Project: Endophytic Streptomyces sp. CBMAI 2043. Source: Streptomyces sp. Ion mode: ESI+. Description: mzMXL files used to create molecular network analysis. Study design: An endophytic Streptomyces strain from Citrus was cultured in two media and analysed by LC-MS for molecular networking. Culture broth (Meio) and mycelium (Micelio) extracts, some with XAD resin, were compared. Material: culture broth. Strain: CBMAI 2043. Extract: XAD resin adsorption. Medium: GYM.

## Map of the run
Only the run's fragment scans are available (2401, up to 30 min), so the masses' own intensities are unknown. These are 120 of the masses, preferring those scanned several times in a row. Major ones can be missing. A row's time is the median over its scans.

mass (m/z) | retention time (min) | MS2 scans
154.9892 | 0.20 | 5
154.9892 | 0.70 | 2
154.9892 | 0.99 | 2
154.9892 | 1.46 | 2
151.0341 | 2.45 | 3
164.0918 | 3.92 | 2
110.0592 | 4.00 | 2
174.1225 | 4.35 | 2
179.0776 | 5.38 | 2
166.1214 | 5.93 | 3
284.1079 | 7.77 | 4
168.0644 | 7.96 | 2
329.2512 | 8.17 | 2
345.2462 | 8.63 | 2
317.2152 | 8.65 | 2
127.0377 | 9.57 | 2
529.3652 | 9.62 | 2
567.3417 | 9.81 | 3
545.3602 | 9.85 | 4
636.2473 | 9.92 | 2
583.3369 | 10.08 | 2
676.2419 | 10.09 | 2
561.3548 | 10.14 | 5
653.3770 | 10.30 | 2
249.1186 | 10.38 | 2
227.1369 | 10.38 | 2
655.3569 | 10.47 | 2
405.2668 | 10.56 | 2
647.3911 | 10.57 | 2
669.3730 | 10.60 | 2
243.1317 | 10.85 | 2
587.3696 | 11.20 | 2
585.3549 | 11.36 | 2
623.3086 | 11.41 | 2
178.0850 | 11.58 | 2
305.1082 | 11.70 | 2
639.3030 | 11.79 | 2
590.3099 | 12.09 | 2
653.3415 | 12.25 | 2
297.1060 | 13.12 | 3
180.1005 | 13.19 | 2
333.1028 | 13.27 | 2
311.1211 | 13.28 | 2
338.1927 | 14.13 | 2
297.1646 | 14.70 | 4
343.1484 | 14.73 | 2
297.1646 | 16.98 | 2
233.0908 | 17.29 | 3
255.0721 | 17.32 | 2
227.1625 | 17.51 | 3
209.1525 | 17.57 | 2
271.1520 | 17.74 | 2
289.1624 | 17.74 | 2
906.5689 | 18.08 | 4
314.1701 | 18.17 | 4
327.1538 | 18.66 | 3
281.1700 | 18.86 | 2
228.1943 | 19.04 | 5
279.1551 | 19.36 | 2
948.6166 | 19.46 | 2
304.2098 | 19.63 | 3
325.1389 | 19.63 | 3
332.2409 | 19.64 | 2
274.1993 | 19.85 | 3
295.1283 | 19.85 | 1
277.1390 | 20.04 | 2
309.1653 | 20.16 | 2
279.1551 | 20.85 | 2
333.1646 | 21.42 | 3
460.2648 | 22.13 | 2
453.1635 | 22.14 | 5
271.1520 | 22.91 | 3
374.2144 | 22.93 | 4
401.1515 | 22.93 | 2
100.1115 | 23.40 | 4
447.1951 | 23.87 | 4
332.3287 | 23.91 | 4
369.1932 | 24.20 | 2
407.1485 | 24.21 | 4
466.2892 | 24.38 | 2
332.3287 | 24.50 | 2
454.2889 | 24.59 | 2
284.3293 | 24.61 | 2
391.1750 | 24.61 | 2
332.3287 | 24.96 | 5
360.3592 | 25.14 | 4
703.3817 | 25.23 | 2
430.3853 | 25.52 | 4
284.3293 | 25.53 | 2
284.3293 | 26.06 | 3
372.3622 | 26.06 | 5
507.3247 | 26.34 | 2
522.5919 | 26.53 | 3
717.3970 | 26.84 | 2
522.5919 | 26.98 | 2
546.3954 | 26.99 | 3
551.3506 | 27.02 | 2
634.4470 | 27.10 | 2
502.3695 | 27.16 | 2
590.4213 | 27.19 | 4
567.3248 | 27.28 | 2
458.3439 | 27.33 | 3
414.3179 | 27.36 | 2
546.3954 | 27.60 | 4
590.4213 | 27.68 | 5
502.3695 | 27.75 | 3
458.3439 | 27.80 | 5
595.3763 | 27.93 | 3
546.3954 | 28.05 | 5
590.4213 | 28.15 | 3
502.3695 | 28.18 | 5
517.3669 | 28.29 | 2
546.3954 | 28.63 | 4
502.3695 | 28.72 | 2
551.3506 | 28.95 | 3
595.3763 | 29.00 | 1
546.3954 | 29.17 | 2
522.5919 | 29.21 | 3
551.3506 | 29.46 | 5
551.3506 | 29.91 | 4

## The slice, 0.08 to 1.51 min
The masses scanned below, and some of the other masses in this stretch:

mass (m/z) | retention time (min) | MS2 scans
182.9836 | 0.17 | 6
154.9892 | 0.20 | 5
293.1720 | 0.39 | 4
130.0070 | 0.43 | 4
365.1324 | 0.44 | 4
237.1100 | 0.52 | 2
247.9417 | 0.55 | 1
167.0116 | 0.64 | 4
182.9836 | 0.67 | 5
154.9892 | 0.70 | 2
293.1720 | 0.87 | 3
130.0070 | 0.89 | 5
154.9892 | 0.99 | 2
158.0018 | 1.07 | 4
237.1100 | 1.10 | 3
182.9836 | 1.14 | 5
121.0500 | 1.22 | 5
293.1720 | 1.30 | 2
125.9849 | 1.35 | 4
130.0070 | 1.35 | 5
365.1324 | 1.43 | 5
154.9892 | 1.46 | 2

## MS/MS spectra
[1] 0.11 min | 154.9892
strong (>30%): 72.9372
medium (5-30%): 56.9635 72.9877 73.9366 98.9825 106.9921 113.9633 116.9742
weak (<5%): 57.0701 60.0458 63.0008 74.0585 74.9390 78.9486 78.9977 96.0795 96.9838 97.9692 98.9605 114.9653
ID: Likely inorganic or metal-containing ion.

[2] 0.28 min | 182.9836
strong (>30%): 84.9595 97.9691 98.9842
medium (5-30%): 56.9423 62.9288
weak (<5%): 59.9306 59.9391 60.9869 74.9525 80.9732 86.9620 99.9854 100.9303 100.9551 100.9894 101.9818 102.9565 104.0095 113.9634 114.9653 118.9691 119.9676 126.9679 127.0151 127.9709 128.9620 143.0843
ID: Likely inorganic or metal-containing ion.

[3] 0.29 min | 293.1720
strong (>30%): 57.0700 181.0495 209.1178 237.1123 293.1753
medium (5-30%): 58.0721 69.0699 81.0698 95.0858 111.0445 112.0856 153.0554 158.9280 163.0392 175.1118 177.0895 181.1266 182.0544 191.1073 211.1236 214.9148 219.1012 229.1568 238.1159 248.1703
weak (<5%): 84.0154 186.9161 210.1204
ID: Mass differences fit C4H8 to 237.1123. Formula candidates: C17H25O4+ 0.65. The first would be C17H24O4 as [M+H]+. Assuming C17H25O4+: assigned product ions: 237.1123 C13H17O4+, 219.1012 C13H15O3+, 209.1178 C12H17O3+, 191.1073 C12H15O2+, 181.0495 C9H9O4+, 175.1118 C12H15O+, 163.0392 C9H7O3+, 153.0554 C8H9O3+, 111.0445 C6H7O2+, 95.0858 C7H11+, 81.0698 C6H9+, 69.0699 C5H9+, 57.0700 C4H9+. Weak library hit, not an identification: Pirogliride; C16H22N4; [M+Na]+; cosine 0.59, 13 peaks.

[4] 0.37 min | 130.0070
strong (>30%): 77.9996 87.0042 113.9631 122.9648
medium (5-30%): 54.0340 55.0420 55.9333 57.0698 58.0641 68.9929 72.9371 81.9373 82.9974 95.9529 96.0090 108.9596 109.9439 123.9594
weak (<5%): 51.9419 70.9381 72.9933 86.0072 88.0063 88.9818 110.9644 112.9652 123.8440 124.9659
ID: Likely iron adduct ion: FeC4H10O+.

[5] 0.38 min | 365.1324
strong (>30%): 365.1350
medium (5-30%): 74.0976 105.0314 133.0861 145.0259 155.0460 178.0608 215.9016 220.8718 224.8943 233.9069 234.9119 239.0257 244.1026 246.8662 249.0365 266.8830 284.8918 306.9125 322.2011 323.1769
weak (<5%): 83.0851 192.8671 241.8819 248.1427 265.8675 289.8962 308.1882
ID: Fragments with one fitting formula: 133.0861 C6H13O3+, 83.0851 C6H11+. Formula: undetermined. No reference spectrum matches.

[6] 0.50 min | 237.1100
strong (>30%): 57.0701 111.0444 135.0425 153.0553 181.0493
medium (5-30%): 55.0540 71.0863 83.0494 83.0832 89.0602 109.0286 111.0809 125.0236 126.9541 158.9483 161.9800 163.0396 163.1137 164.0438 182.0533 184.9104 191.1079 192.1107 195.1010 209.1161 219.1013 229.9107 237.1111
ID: The ion is C13H17O4+.
Assigned peaks:
  m/z 55.0540 C4H7+ loss of C9H10O4
  m/z 57.0701 C4H9+ loss of C9H8O4
  m/z 71.0863 C5H11+ loss of C8H6O4
  m/z 83.0494 C5H7O+ loss of C8H10O3
  m/z 89.0602 C4H9O2+ loss of C9H8O2
  m/z 109.0286 C6H5O2+ loss of C7H12O2
  m/z 111.0444 C6H7O2+ loss of C7H10O2
  m/z 111.0809 C7H11O+ loss of C6H6O3
  m/z 125.0236 C6H5O3+ loss of C7H12O
  m/z 153.0553 C8H9O3+ loss of C5H8O
  m/z 163.0396 C9H7O3+ loss of C4H10O
  m/z 181.0493 C9H9O4+ loss of C4H8
  m/z 195.1010 C11H15O3+ loss of C2H2O
  m/z 219.1013 C13H15O3+ loss of H2O
  m/z 237.1111 C13H17O4+ precursor

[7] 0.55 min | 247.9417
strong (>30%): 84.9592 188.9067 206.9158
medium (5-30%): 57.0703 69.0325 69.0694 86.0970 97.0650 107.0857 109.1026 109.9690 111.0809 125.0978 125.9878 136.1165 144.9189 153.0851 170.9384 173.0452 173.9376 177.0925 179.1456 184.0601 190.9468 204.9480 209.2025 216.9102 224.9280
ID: Formula: undetermined. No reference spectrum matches.

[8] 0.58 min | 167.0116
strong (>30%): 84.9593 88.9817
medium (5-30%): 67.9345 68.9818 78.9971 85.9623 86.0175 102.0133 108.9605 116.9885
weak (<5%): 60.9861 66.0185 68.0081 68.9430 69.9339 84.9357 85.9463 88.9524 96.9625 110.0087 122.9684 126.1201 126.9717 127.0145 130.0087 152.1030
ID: Likely inorganic or metal-containing ion.

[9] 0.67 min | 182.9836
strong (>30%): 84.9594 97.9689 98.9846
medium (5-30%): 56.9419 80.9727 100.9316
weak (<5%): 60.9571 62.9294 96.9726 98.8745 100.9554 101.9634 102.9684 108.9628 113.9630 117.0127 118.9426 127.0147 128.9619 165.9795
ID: Likely inorganic or metal-containing ion.

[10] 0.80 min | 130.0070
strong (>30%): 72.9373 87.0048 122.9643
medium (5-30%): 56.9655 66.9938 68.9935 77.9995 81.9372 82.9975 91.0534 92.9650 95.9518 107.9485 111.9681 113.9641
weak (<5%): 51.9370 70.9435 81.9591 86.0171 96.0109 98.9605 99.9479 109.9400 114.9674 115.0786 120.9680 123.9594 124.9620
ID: Likely iron adduct ion: FeC4H10O+.

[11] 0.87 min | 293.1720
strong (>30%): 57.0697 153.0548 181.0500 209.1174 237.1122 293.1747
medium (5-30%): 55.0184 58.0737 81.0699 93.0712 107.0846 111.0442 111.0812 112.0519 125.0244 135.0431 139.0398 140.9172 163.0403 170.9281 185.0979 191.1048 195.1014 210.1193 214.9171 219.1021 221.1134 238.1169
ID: Mass differences fit C4H8 to 237.1122. Formula candidates: C17H25O4+ 0.65. The first would be C17H24O4 as [M+H]+. Assuming C17H25O4+: peaks explained: 237.1122 C13H17O4+, 219.1021 C13H15O3+, 209.1174 C12H17O3+, 195.1014 C11H15O3+, 181.0500 C9H9O4+, 153.0548 C8H9O3+, 139.0398 C7H7O3+, 111.0812 C7H11O+, 111.0442 C6H7O2+, 107.0846 C8H11+, 81.0699 C6H9+, 57.0697 C4H9+, 55.0184 C3H3O+. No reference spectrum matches.

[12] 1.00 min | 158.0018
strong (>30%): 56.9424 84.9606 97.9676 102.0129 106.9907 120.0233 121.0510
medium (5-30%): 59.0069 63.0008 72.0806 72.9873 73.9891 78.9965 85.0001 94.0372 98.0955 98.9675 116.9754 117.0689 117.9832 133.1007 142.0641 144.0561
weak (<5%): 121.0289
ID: Formula: undetermined. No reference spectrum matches.

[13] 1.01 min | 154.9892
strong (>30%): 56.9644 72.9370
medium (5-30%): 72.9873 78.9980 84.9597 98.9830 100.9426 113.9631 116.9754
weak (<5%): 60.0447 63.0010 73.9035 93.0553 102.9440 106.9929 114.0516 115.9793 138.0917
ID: Likely inorganic or metal-containing ion.

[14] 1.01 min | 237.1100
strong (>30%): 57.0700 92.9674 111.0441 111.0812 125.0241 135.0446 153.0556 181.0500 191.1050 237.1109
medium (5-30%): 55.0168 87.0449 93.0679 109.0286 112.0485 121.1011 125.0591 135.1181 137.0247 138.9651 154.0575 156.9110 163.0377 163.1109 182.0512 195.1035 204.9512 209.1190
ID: The ion is C13H17O4+.
Assigned peaks:
  m/z 57.0700 C4H9+ loss of C9H8O4
  m/z 87.0449 C4H7O2+ loss of C9H10O2
  m/z 109.0286 C6H5O2+ loss of C7H12O2
  m/z 111.0441 C6H7O2+ loss of C7H10O2
  m/z 111.0812 C7H11O+ loss of C6H6O3
  m/z 121.1011 C9H13+ loss of C4H4O4
  m/z 125.0241 C6H5O3+ loss of C7H12O
  m/z 125.0591 C7H9O2+ loss of C6H8O2
  m/z 135.0446 C8H7O2+ loss of C5H10O2
  m/z 153.0556 C8H9O3+ loss of C5H8O
  m/z 163.1109 C11H15O+ loss of C2H2O3
  m/z 181.0500 C9H9O4+ loss of C4H8
  m/z 237.1109 C13H17O4+ precursor
Ranked candidates for C13H16O4 [M+H]+:
  COc1cc2c(cc1OC)C(=O)CC(C)(C)O2 (15%)
  something else (85%)

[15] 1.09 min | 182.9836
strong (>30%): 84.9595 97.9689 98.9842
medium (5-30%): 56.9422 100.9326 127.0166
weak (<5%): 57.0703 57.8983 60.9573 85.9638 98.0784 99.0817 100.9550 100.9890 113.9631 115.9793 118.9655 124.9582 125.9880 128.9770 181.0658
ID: Likely inorganic or metal-containing ion.

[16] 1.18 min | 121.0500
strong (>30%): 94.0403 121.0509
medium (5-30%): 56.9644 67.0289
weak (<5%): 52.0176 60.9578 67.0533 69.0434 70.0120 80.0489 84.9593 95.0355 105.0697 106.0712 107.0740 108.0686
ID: Tentatively Purine, c1ncc2nc[nH]c2n1 (C5H4N4, [M+H]+).
Assigned peaks:
  m/z 52.0176 C3H2N+ loss of C2H3N3
  m/z 67.0289 C3H3N2+ loss of C2H2N2
  m/z 94.0403 C4H4N3+ loss of HCN
  m/z 121.0509 C5H5N4+ precursor
Ranked candidates for C5H4N4 [M+H]+:
  Purine, c1ncc2nc[nH]c2n1 (69%)
  2,4,7,8-tetrazabicyclo[4.2.1]nona-1(8),2,4,6(9)-tetraene, C1=NC=Nc2cc1[nH]n2 (3%)
  something else (28%)

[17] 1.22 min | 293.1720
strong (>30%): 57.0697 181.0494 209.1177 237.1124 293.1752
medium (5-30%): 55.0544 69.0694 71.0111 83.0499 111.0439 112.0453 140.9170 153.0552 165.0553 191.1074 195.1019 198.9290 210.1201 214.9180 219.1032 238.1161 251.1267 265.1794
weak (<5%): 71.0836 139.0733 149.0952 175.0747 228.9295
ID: Mass differences fit C4H8 to 237.1124. Formula candidates: C17H25O4+ 0.71. The first would be C17H24O4 as [M+H]+. Assuming C17H25O4+: peaks explained: 265.1794 C16H25O3+, 251.1267 C14H19O4+, 237.1124 C13H17O4+, 209.1177 C12H17O3+, 195.1019 C11H15O3+, 191.1074 C12H15O2+, 181.0494 C9H9O4+, 175.0747 C11H11O2+, 165.0553 C9H9O3+, 153.0552 C8H9O3+, 149.0952 C10H13O+, 111.0439 C6H7O2+, 83.0499 C5H7O+, 69.0694 C5H9+, 57.0697 C4H9+, 55.0544 C4H7+. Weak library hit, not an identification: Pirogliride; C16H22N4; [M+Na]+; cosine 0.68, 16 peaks.

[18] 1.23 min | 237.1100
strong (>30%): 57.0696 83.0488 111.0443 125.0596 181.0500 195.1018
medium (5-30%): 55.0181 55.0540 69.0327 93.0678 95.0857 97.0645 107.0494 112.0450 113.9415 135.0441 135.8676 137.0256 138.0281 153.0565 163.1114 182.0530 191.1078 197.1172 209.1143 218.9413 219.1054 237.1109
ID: The ion is C13H17O4+.
Assigned peaks:
  m/z 55.0181 C3H3O+ loss of C10H14O3
  m/z 55.0540 C4H7+ loss of C9H10O4
  m/z 57.0696 C4H9+ loss of C9H8O4
  m/z 69.0327 C4H5O+ loss of C9H12O3
  m/z 83.0488 C5H7O+ loss of C8H10O3
  m/z 95.0857 C7H11+ loss of C6H6O4
  m/z 97.0645 C6H9O+ loss of C7H8O3
  m/z 107.0494 C7H7O+ loss of C6H10O3
  m/z 111.0443 C6H7O2+ loss of C7H10O2
  m/z 125.0596 C7H9O2+ loss of C6H8O2
  m/z 135.0441 C8H7O2+ loss of C5H10O2
  m/z 163.1114 C11H15O+ loss of C2H2O3
  m/z 181.0500 C9H9O4+ loss of C4H8
  m/z 191.1078 C12H15O2+ loss of CH2O2
  m/z 195.1018 C11H15O3+ loss of C2H2O
  m/z 237.1109 C13H17O4+ precursor
Ranked candidates for C13H16O4 [M+H]+:
  COc1cc2c(cc1OC)C(=O)CC(C)(C)O2 (9%)
  1-(5-acetyl-2,4-dihydroxyphenyl)-3-methylbutan-1-one, CC(=O)c1cc(C(=O)CC(C)C)c(O)cc1O (3%)
  something else (88%)

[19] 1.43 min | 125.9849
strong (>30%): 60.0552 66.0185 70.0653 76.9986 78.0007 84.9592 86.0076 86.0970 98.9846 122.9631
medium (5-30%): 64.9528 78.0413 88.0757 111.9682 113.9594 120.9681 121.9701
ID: Formula: undetermined. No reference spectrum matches.

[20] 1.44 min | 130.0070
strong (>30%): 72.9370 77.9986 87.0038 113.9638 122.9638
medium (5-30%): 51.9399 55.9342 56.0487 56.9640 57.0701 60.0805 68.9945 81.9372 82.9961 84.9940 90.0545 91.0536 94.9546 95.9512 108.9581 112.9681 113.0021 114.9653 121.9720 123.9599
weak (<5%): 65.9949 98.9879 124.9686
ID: Likely iron adduct ion: FeC4H10O+.

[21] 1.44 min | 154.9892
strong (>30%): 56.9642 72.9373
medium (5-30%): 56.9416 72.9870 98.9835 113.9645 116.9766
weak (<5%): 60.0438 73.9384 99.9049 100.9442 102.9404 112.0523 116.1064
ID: Likely inorganic or metal-containing ion.

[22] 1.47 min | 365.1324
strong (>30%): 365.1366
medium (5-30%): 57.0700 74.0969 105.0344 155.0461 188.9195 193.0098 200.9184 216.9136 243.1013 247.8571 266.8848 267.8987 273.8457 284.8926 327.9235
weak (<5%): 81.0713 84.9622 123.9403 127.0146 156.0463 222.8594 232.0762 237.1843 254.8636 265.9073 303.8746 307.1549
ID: Tentative composition C20H22NaO5+.

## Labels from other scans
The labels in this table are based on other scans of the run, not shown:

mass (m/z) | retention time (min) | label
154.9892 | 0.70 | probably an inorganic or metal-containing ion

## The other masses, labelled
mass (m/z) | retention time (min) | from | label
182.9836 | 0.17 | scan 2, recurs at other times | probably an inorganic or metal-containing ion (perhaps background, or a peak's tail)
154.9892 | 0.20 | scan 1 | probably an inorganic or metal-containing ion
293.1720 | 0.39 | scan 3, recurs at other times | unlabelled (perhaps background, or a peak's tail)
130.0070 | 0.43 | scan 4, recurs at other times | probably an iron adduct ion (perhaps background, or a peak's tail)
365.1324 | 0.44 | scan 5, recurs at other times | unlabelled (perhaps background, or a peak's tail)
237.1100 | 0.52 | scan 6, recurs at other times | C13H17O4+ (perhaps background, or a peak's tail)
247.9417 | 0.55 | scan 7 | unlabelled
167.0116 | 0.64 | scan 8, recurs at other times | probably an inorganic or metal-containing ion (perhaps background, or a peak's tail)
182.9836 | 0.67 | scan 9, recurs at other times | probably an inorganic or metal-containing ion (perhaps background, or a peak's tail)
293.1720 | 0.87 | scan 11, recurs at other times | unlabelled (perhaps background, or a peak's tail)
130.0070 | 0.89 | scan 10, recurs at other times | probably an iron adduct ion (perhaps background, or a peak's tail)
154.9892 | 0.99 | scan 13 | probably an inorganic or metal-containing ion
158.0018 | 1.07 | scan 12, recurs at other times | unlabelled (perhaps background, or a peak's tail)
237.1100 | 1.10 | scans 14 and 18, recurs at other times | C13H17O4+ (perhaps background, or a peak's tail)
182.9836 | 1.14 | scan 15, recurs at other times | probably an inorganic or metal-containing ion (perhaps background, or a peak's tail)
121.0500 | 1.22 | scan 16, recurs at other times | tentatively Purine, C5H4N4 [M+H]+ (perhaps background, or a peak's tail)
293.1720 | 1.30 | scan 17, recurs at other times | unlabelled (perhaps background, or a peak's tail)
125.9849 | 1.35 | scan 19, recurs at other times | unlabelled (perhaps background, or a peak's tail)
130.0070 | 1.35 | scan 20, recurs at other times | probably an iron adduct ion (perhaps background, or a peak's tail)
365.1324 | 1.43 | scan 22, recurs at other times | tentatively C20H22NaO5+ (perhaps background, or a peak's tail)
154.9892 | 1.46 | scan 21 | probably an inorganic or metal-containing ion